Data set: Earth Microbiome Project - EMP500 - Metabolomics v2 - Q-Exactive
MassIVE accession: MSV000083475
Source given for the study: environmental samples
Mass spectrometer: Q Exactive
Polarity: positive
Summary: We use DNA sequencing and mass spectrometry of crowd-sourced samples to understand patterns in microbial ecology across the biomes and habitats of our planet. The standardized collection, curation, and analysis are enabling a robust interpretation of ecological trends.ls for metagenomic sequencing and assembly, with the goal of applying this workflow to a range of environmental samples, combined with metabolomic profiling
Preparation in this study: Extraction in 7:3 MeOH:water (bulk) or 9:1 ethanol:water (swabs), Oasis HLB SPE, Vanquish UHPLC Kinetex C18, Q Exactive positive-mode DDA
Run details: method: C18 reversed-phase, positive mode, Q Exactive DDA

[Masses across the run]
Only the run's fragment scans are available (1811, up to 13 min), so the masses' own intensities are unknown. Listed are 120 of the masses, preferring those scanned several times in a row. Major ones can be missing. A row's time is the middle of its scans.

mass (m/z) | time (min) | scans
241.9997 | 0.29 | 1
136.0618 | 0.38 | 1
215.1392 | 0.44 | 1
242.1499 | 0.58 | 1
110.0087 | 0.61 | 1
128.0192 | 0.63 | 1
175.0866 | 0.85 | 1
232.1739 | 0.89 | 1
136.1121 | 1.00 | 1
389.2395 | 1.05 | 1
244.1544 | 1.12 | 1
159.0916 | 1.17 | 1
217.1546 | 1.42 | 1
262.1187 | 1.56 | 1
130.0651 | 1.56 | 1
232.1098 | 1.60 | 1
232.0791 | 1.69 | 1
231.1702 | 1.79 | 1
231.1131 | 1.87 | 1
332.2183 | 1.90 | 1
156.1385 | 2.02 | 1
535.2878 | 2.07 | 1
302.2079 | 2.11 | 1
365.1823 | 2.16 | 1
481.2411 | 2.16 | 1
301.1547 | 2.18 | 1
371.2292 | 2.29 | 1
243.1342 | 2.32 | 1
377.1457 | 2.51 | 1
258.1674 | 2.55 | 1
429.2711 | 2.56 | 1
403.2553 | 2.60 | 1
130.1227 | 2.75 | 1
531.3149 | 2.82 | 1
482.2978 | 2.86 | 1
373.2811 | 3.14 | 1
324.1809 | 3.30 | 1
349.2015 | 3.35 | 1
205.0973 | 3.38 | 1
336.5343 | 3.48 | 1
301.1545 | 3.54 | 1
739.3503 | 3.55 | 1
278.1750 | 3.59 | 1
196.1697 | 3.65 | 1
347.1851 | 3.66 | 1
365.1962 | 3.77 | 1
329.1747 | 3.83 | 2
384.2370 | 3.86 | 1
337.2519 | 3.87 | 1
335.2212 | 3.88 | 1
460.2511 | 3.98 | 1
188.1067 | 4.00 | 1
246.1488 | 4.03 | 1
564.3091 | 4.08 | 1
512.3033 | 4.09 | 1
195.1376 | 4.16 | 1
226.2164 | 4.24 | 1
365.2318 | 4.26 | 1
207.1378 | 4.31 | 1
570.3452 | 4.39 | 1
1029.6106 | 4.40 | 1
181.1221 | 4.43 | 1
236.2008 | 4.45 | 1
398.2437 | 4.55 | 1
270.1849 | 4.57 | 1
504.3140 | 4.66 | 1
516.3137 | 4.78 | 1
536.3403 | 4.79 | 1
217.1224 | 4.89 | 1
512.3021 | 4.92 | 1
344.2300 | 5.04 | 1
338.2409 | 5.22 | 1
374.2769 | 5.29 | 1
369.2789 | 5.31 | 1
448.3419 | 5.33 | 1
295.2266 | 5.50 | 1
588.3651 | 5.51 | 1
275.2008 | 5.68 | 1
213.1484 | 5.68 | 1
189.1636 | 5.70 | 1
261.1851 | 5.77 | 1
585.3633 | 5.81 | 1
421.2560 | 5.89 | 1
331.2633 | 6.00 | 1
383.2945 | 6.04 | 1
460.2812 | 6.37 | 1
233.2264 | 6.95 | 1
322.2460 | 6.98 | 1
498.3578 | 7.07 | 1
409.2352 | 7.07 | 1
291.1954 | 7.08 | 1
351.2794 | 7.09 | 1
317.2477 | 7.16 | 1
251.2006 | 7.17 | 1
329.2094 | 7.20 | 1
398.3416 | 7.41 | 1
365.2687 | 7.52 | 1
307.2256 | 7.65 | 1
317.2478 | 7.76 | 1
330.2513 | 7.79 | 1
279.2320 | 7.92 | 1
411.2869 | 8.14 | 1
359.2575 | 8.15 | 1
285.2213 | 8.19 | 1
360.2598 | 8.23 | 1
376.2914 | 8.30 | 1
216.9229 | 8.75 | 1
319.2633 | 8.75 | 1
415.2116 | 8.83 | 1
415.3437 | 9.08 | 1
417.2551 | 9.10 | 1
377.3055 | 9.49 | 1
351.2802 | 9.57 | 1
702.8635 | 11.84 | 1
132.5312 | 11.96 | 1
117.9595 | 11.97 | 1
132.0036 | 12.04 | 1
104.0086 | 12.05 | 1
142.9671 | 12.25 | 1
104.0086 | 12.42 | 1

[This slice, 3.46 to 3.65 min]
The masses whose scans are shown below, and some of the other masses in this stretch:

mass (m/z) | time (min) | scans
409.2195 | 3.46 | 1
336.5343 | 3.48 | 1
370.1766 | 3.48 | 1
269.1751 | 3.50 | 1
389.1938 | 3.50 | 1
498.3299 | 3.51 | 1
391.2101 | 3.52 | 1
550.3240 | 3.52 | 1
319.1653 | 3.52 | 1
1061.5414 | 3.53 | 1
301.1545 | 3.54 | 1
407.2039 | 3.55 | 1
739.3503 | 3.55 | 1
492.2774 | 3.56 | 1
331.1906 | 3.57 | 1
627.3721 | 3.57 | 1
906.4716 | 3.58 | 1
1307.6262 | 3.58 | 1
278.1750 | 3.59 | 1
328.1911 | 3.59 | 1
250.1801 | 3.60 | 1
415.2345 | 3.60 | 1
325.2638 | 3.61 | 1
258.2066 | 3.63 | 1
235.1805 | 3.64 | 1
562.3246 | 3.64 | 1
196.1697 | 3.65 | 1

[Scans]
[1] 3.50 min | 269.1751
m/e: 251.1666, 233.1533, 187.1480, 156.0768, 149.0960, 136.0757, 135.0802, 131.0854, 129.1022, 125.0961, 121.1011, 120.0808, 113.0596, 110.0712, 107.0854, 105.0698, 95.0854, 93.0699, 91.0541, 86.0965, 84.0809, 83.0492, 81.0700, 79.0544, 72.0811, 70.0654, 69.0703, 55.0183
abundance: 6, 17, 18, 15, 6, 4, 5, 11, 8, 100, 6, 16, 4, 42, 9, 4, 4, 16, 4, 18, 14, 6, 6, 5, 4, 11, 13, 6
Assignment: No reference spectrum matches. No confident formula. Mass differences fit 2 H2O to 233.1533. Small ions: 149.0960 C10H13O+, 125.0961 C8H13O+, 121.1011 C9H13+, 120.0808 C8H10N+, 110.0712 C5H8N3+, 107.0854 C8H11+, 93.0699 C7H9+, 86.0965 C5H12N+, 84.0809 C5H10N+, 83.0492 C5H7O+, 81.0700 C6H9+, 70.0654 C4H8N+, 69.0703 C5H9+, 55.0183 C3H3O+. Often a marker: 120.0808 (phenylalanine immonium), 110.0712 (histidine immonium), 86.0965 (leucine or isoleucine immonium); isomers are possible.

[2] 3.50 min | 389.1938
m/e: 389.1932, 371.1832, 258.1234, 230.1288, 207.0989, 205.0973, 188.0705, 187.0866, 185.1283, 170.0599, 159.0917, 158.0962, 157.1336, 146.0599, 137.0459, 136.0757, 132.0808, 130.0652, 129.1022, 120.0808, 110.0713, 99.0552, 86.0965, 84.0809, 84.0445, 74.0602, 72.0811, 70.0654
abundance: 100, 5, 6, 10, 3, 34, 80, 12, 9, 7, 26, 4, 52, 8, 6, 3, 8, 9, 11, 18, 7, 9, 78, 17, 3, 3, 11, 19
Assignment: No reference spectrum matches. Ranked ion formulas (unconfirmed): C18H25N6O4+, score 0.67. The first would be C18H24N6O4 as [M+H]+. Assuming C18H25N6O4+: peaks explained: 371.1832 C18H23N6O3+, 258.1234 C14H16N3O2+, 230.1288 C13H16N3O+, 205.0973 C11H13N2O2+, 188.0705 C11H10NO2+, 187.0866 C11H11N2O+, 185.1283 C9H17N2O2+, 170.0599 C11H8NO+, 159.0917 C10H11N2+, 158.0962 C11H12N+, 157.1336 C8H17N2O+, 146.0599 C9H8NO+, 137.0459 C5H5N4O+, 132.0808 C9H10N+, 130.0652 C9H8N+, 129.1022 C6H13N2O+, 120.0808 C8H10N+, 110.0713 C5H8N3+, 99.0552 C4H7N2O+, 86.0965 C5H12N+, 84.0809 C5H10N+, 74.0602 C3H8NO+, 72.0811 C4H10N+, 70.0654 C4H8N+.

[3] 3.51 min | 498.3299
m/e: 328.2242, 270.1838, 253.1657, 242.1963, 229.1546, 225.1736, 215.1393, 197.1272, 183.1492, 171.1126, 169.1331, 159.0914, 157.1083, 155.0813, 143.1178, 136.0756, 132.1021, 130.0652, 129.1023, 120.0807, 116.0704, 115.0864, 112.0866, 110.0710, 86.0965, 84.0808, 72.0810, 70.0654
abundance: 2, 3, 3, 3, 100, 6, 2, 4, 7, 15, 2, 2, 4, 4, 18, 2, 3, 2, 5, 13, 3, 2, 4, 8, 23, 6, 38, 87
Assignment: Tentatively CCC(C)C(N)C(=O)NC(C(=O)N1CCCC1C(=O)NC(C(=O)NC(C)C(=O)O)C(C)C)C(C)C or a related isomer (C24H43N5O6, [M+H]+). Likely class: Polypeptides.
Peak assignments:
229.1546 C11H21N2O3+
183.1492 C10H19N2O+
171.1126 C8H15N2O2+
157.1083 C6H13N4O+
155.0813 C7H11N2O2+
143.1178 C7H15N2O+
129.1023 C6H13N2O+
120.0807 C8H10N+
110.0710 C5H8N3+
86.0965 C5H12N+
84.0808 C5H10N+
72.0810 C4H10N+
70.0654 C4H8N+

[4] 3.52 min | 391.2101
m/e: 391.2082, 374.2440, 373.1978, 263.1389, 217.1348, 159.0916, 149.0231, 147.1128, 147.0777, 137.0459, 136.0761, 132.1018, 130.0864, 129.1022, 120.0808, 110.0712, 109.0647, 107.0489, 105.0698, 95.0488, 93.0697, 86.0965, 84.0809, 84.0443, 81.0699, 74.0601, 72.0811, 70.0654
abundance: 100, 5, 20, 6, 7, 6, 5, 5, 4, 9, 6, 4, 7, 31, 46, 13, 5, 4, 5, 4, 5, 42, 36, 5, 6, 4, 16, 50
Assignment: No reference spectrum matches. Ranked ion formulas (unconfirmed): C18H27N6O4+, score 0.29. Small ions: 159.0916 C10H11N2+, 147.1128 C6H15N2O2+, 137.0459 C5H5N4O+, 136.0761 C8H10NO+, 132.1018 C6H14NO2+, 130.0864 C6H12NO2+, 129.1022 C6H13N2O+, 120.0808 C8H10N+, 110.0712 C5H8N3+, 109.0647 C7H9O+, 107.0489 C7H7O+, 105.0698 C8H9+, 95.0488 C6H7O+, 93.0697 C7H9+, 86.0965 C5H12N+, 84.0809 C5H10N+, 84.0443 C4H6NO+, 81.0699 C6H9+, 74.0601 C3H8NO+, 72.0811 C4H10N+, 70.0654 C4H8N+. Often a marker: 120.0808 (phenylalanine immonium), 110.0712 (histidine immonium), 86.0965 (leucine or isoleucine immonium); isomers are possible.

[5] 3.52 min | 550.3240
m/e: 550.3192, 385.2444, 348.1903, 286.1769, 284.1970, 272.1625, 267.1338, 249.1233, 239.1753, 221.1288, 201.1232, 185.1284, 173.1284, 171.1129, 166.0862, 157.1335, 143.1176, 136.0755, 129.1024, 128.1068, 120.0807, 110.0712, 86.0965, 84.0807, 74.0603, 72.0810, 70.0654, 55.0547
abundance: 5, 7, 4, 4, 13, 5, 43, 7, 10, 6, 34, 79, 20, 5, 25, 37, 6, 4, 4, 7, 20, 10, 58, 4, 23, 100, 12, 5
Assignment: Likely formula C27H43N5O7 ([M+H]+, ion C27H44N5O7+).
Peak assignments:
550.3192 C27H44N5O7+ (precursor)
385.2444 C18H33N4O5+
284.1970 C14H26N3O3+
267.1338 C13H19N2O4+
249.1233 C13H17N2O3+
239.1753 C13H23N2O2+
221.1288 C12H17N2O2+
201.1232 C9H17N2O3+
185.1284 C9H17N2O2+
173.1284 C8H17N2O2+
171.1129 C8H15N2O2+
166.0862 C9H12NO2+
157.1335 C8H17N2O+
143.1176 C7H15N2O+
136.0755 C8H10NO+
129.1024 C6H13N2O+
128.1068 C7H14NO+
120.0807 C8H10N+
110.0712 C5H8N3+
86.0965 C5H12N+
74.0603 C3H8NO+
72.0810 C4H10N+
70.0654 C4H8N+
55.0547 C4H7+

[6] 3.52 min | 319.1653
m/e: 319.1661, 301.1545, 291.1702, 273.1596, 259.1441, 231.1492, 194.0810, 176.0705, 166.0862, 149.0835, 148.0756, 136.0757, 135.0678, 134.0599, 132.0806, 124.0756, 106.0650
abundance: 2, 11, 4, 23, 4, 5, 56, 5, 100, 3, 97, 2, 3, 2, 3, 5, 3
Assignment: Likely formula C17H22N2O4 ([M+H]+, ion C17H23N2O4+).
Peak assignments:
319.1661 C17H23N2O4+ (precursor)
301.1545 C17H21N2O3+ loss of H2O
273.1596 C16H21N2O2+ loss of CH2O2
231.1492 C14H19N2O+ loss of C3H4O3
194.0810 C10H12NO3+
176.0705 C10H10NO2+
166.0862 C9H12NO2+
148.0756 C9H10NO+
124.0756 C7H10NO+

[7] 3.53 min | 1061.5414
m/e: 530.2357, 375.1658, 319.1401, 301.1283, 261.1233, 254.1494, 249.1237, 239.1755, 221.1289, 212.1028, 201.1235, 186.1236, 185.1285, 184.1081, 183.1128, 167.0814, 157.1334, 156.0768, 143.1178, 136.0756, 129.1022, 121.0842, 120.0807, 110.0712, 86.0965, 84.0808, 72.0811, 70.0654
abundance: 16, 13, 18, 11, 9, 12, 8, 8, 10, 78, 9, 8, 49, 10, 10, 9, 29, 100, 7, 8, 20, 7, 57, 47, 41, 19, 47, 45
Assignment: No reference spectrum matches. No confident formula. Small ions: 167.0814 C8H11N2O2+, 157.1334 C8H17N2O+, 156.0768 C6H10N3O2+, 143.1178 C7H15N2O+, 136.0756 C8H10NO+, 129.1022 C6H13N2O+, 120.0807 C8H10N+, 110.0712 C5H8N3+, 86.0965 C5H12N+, 84.0808 C5H10N+, 72.0811 C4H10N+, 70.0654 C4H8N+. Often a marker: 120.0807 (phenylalanine immonium), 110.0712 (histidine immonium), 86.0965 (leucine or isoleucine immonium); isomers are possible.

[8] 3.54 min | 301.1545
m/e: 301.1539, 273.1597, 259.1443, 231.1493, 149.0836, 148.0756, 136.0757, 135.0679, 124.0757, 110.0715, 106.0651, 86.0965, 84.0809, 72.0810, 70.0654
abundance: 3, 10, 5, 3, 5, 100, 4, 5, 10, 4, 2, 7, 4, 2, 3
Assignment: Comes out with scan 6, and the two masses fit one molecule, C17H22N2O4, as [M+H]+ there and [M+H-H2O]+ here. So this ion is probably C17H21N2O3+.
Peak assignments:
301.1539 C17H21N2O3+ (precursor)
273.1597 C16H21N2O2+ loss of CO
259.1443 C15H19N2O2+ loss of C2H2O
148.0756 C9H10NO+
136.0757 C8H10NO+
124.0757 C7H10NO+
86.0965 C5H12N+

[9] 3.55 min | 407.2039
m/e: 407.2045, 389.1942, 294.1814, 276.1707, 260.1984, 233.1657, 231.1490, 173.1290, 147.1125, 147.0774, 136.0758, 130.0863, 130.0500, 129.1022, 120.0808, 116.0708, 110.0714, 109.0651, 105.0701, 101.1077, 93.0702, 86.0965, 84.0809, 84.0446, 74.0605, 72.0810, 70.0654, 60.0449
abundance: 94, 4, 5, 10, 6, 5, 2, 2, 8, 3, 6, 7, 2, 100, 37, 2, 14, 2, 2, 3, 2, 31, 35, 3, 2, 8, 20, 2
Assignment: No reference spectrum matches. Ranked ion formulas (unconfirmed): C18H27N6O5+, score 0.55. The first would be C18H26N6O5 as [M+H]+. Assuming C18H27N6O5+: peaks explained: 294.1814 C15H24N3O3+, 276.1707 C15H22N3O2+, 233.1657 C14H21N2O+, 147.1125 C6H15N2O2+, 136.0758 C8H10NO+, 130.0863 C6H12NO2+, 129.1022 C6H13N2O+, 120.0808 C8H10N+, 110.0714 C5H8N3+, 86.0965 C5H12N+, 84.0809 C5H10N+, 72.0810 C4H10N+, 70.0654 C4H8N+.

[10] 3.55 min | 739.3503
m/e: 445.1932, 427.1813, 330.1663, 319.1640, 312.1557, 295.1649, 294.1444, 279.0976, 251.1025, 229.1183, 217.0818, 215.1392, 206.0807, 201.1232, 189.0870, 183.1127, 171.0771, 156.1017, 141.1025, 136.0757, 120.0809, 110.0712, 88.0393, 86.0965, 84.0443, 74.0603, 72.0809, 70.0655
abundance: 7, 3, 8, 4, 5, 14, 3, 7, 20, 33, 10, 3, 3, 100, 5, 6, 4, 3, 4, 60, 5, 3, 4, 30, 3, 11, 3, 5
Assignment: Likely formula C33H50N6O13 ([M+H]+, ion C33H51N6O13+). Likely class: Polypeptides.
Peak assignments:
445.1932 C18H29N4O9+
330.1663 C14H24N3O6+
312.1557 C14H22N3O5+
295.1649 C15H23N2O4+
279.0976 C13H15N2O5+
251.1025 C12H15N2O4+
229.1183 C10H17N2O4+
217.0818 C8H13N2O5+
201.1232 C9H17N2O3+
189.0870 C7H13N2O4+
183.1127 C9H15N2O2+
171.0771 C7H11N2O3+
141.1025 C7H13N2O+
136.0757 C8H10NO+
120.0809 C8H10N+
86.0965 C5H12N+
74.0603 C3H8NO+
70.0655 C4H8N+

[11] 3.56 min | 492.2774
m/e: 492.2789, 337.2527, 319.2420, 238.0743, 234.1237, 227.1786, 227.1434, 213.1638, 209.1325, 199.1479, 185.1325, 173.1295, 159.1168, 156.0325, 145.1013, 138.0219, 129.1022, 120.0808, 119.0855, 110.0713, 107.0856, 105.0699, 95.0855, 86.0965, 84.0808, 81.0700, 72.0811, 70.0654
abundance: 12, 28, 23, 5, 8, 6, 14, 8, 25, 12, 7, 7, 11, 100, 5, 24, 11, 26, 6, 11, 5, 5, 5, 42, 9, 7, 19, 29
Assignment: Likely formula C27H45NO7S ([M+H-2H2O]+, ion C27H42NO5S+). Likely class: Steroids and steroid derivatives.
Peak assignments:
492.2789 C27H42NO5S+ (precursor)
337.2527 C24H33O+
319.2420 C24H31+
238.0743 C8H16NO5S+
227.1786 C17H23+
227.1434 C16H19O+
213.1638 C16H21+
209.1325 C16H17+
199.1479 C15H19+
185.1325 C14H17+
159.1168 C12H15+
156.0325 C3H10NO4S+
138.0219 C3H8NO3S+
120.0808 C8H10N+
119.0855 C9H11+
107.0856 C8H11+
105.0699 C8H9+
95.0855 C7H11+
86.0965 C5H12N+
84.0808 C5H10N+
81.0700 C6H9+
72.0811 C4H10N+
70.0654 C4H8N+

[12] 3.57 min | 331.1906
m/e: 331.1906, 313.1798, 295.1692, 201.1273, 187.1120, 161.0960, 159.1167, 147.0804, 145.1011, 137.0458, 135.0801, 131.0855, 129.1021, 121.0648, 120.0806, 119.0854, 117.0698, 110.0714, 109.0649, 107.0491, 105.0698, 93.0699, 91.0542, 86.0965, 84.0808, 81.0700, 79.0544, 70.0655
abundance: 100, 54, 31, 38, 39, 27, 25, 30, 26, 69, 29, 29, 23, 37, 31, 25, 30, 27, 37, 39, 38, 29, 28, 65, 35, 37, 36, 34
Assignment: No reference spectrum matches. No confident formula. Mass differences fit H2O to 313.1798, 2 H2O to 295.1692. Small ions: 159.1167 C12H15+, 135.0801 C9H11O+, 129.1021 C6H13N2O+, 121.0648 C8H9O+, 120.0806 C8H10N+, 119.0854 C9H11+, 117.0698 C9H9+, 110.0714 C5H8N3+, 109.0649 C7H9O+, 107.0491 C7H7O+, 105.0698 C8H9+, 93.0699 C7H9+, 91.0542 C7H7+, 86.0965 C5H12N+, 84.0808 C5H10N+, 81.0700 C6H9+, 79.0544 C6H7+, 70.0655 C4H8N+. Often a marker: 120.0806 (phenylalanine immonium), 110.0714 (histidine immonium), 91.0542 (benzyl or tropylium); isomers are possible.

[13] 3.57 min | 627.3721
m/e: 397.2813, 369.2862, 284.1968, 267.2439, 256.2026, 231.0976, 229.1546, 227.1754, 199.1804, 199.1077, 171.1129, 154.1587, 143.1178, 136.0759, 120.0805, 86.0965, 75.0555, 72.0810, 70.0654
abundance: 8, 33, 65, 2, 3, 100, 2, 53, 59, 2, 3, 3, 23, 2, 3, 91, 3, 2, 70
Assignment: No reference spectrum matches. Ranked ion formulas (unconfirmed): C29H51N6O9+, score 0.28. Small ions: 143.1178 C7H15N2O+, 86.0965 C5H12N+, 70.0654 C4H8N+. Often a marker: 86.0965 (leucine or isoleucine immonium), 70.0654 (proline immonium); isomers are possible.

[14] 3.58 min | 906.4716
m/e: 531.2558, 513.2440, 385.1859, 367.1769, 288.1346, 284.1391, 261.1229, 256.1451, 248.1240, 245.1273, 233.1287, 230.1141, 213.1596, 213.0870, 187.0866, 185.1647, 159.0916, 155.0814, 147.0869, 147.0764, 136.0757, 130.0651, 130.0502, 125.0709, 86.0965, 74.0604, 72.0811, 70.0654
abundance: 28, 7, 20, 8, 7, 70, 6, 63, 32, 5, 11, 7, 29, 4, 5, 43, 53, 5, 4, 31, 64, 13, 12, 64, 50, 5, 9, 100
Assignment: Tentatively CCC(C)C(N)C(=O)NC(C(=O)NC(Cc1ccc(O)cc1)C(=O)N1CCCC1C(=O)NC(Cc1c[nH]c2ccccc12)C(=O)NC(C(=O)NC(CCC(N)=O)C(=O)O)C(C)O)C(C)C or a related isomer (C45H63N9O11, [M+H]+). Likely class: Polypeptides.
Ranked candidates for C45H63N9O11 [M+H]+:
28% CCC(C)C(N)C(=O)NC(C(=O)NC(Cc1ccc(O)cc1)C(=O)N1CCCC1C(=O)NC(Cc1c[nH]c2ccccc12)C(=O)NC(C(=O)NC(CCC(N)=O)C(=O)O)C(C)O)C(C)C
6% CC(C)CC(N)C(=O)NC(C(=O)NC(Cc1ccc(O)cc1)C(=O)N1CCCC1C(=O)NC(Cc1c[nH]c2ccccc12)C(=O)NC(C(=O)NC(CCC(N)=O)C(=O)O)C(C)O)C(C)C (in silico)
66% not listed
Peak assignments:
367.1769 C20H23N4O3+
288.1346 C15H18N3O3+
284.1391 C16H18N3O2+
261.1229 C14H17N2O3+
256.1451 C15H18N3O+
248.1240 C9H18N3O5+
233.1287 C13H17N2O2+
213.1596 C11H21N2O2+
213.0870 C9H13N2O4+
187.0866 C11H11N2O+
185.1647 C10H21N2O+
159.0916 C10H11N2+
155.0814 C7H11N2O2+
147.0869 C4H11N4O2+
147.0764 C5H11N2O3+
136.0757 C8H10NO+
130.0651 C9H8N+
130.0502 C5H8NO3+
125.0709 C6H9N2O+
86.0965 C5H12N+
74.0604 C3H8NO+
72.0811 C4H10N+
70.0654 C4H8N+

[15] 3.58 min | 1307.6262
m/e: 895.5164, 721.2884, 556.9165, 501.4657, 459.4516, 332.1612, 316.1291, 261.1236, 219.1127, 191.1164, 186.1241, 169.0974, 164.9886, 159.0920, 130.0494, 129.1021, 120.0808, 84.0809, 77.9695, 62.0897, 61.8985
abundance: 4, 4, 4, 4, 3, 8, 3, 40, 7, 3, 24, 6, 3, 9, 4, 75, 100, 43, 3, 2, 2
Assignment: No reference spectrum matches. No confident formula. Small ions: 169.0974 C8H13N2O2+, 159.0920 C10H11N2+, 129.1021 C6H13N2O+, 120.0808 C8H10N+, 84.0809 C5H10N+. Often a marker: 120.0808 (phenylalanine immonium), 84.0809 (lysine or pipecolate immonium); isomers are possible.

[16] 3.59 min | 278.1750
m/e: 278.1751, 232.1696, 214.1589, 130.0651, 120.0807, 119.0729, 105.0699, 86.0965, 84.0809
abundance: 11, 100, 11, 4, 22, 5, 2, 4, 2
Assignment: Likely formula C16H23NO3 ([M+H]+, ion C16H24NO3+). Likely class: Carboxylic acids and derivatives.
Ranked candidates for C16H23NO3 [M+H]+:
18% CCCCCC(=O)CNC(Cc1ccccc1)C(=O)O (in silico)
82% not listed
Peak assignments:
278.1751 C16H24NO3+ (precursor)
232.1696 C15H22NO+ loss of CH2O2
214.1589 C15H20N+ loss of CH2O2 + H2O
130.0651 C9H8N+
120.0807 C8H10N+
86.0965 C5H12N+

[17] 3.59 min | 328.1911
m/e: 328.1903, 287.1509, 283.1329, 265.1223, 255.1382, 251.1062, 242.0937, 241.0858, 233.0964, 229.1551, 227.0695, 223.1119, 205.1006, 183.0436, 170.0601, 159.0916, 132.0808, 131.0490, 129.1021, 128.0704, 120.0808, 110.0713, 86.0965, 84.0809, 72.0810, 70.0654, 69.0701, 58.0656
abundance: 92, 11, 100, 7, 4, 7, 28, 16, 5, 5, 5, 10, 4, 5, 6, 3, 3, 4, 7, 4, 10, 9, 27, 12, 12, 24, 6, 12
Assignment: The ion is best explained as C20H26NO3+.
Peak assignments:
328.1903 C20H26NO3+ (precursor)
287.1509 C17H21NO3+•
283.1329 C18H19O3+ loss of C2H7N
265.1223 C18H17O2+
251.1062 C17H15O2+
242.0937 C15H14O3+•
241.0858 C15H13O3+ loss of C5H13N
233.0964 C17H13O+
227.0695 C14H11O3+
223.1119 C16H15O+
183.0436 C12H7O2+
170.0601 C11H8NO+
120.0808 C8H10N+
86.0965 C5H12N+
84.0809 C5H10N+
72.0810 C4H10N+
70.0654 C4H8N+
69.0701 C5H9+
58.0656 C3H8N+

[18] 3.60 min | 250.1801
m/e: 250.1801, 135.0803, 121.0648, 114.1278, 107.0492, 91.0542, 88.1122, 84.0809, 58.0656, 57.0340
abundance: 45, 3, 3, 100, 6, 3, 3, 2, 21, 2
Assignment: Likely formula C15H23NO2 ([M+H]+, ion C15H24NO2+).
Peak assignments:
250.1801 C15H24NO2+ (precursor)
114.1278 C7H16N+
107.0492 C7H7O+
58.0656 C3H8N+

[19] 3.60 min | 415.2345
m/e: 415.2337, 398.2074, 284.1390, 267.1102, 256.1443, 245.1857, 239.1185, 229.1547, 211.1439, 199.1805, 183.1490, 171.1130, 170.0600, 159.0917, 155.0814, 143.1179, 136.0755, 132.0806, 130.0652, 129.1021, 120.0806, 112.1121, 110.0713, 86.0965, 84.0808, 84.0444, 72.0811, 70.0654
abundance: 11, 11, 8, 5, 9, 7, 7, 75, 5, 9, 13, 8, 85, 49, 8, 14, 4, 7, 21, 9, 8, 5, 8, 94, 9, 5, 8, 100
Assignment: Likely formula C22H30N4O4 ([M+H]+, ion C22H31N4O4+).
Ranked candidates for C22H30N4O4 [M+H]+:
49% CCC(C)C(NC(=O)C1CCCN1C(=O)C(N)Cc1c[nH]c2ccccc12)C(=O)O
5% CC(C)CC(NC(=O)C1CCCN1C(=O)C(N)Cc1c[nH]c2ccccc12)C(=O)O
46% not listed
Peak assignments:
415.2337 C22H31N4O4+ (precursor)
398.2074 C22H28N3O4+ loss of NH3
284.1390 C16H18N3O2+
256.1443 C15H18N3O+
245.1857 C12H25N2O3+
239.1185 C15H15N2O+
229.1547 C11H21N2O3+
211.1439 C11H19N2O2+
199.1805 C11H23N2O+
183.1490 C10H19N2O+
171.1130 C8H15N2O2+
170.0600 C11H8NO+
159.0917 C10H11N2+
155.0814 C7H11N2O2+
143.1179 C7H15N2O+
136.0755 C8H10NO+
132.0806 C9H10N+
130.0652 C9H8N+
129.1021 C6H13N2O+
120.0806 C8H10N+
112.1121 C7H14N+
110.0713 C5H8N3+
86.0965 C5H12N+
84.0808 C5H10N+
84.0444 C4H6NO+
72.0811 C4H10N+
70.0654 C4H8N+

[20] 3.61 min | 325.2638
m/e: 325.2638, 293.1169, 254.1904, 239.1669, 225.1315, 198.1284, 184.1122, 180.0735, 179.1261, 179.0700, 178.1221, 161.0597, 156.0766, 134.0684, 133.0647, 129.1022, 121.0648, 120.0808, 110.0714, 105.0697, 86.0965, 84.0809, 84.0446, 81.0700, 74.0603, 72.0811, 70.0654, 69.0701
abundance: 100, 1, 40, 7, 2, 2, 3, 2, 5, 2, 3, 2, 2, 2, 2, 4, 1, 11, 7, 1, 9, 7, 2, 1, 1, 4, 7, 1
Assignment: Likely formula C22H32N2 ([M+H]+, ion C22H33N2+).
Ranked candidates for C22H32N2 [M+H]+:
14% CN(C)CCCn1c2c(c3ccccc31)CCC1(CCCCC1)C2
11% CN(C)CCCn1c2c(c3ccccc31)CC1(CCCCC1)CC2
75% not listed
Peak assignments:
325.2638 C22H33N2+ (precursor)
254.1904 C18H24N+ loss of C4H9N
239.1669 C17H21N+•
198.1284 C14H16N+
184.1122 C13H14N+
120.0808 C8H10N+
86.0965 C5H12N+
84.0809 C5H10N+
72.0811 C4H10N+
70.0654 C4H8N+

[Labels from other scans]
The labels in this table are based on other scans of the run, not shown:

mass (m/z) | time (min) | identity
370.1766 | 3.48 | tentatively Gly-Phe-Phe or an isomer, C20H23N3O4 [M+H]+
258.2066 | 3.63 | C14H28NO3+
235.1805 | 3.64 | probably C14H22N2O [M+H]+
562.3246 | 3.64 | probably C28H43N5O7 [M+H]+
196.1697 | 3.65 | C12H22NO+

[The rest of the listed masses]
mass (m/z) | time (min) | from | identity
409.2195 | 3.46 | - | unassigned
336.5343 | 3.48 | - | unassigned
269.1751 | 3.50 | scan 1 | unassigned
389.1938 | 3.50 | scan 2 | unassigned
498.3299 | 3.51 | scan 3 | tentatively CCC(C)C(N)C(=O)NC(C(=O)N1CCCC1C(=O)NC(C(=O)NC(C)C(=O)O)C(C)C)C(C)C or an isomer, C24H43N5O6 [M+H]+
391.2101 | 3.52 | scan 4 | unassigned
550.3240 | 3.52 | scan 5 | probably C27H43N5O7 [M+H]+
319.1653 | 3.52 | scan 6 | probably C17H22N2O4 [M+H]+
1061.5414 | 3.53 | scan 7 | unassigned
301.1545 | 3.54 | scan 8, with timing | probably [M+H-H2O]+ of the molecule that gives 319.1653 (C17H22N2O4)
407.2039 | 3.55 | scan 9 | unassigned
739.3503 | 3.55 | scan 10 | probably C33H50N6O13 [M+H]+
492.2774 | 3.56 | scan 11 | probably C27H45NO7S [M+H-2H2O]+
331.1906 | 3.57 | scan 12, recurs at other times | unassigned (perhaps background, or a peak's tail)
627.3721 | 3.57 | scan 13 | unassigned
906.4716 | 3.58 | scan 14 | tentatively CCC(C)C(N)C(=O)NC(C(=O)NC(Cc1ccc(O)cc1)C(=O)N1CCCC1C(=O)NC(Cc1c[nH]c2ccccc12)C(=O)NC(C(=O)NC(CCC(N)=O)C(=O)O)C(C)O)C(C)C or an isomer, C45H63N9O11 [M+H]+
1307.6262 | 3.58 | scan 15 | unassigned
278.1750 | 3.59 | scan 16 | probably C16H23NO3 [M+H]+
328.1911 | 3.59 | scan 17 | C20H26NO3+
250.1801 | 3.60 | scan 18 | probably C15H23NO2 [M+H]+
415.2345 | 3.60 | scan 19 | probably C22H30N4O4 [M+H]+
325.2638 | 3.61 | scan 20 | probably C22H32N2 [M+H]+

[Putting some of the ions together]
- At 3.52 min, 2 masses probably come from one molecule, C17H22N2O4: 319.1653 [M+H]+ and 301.1545 [M+H-H2O]+.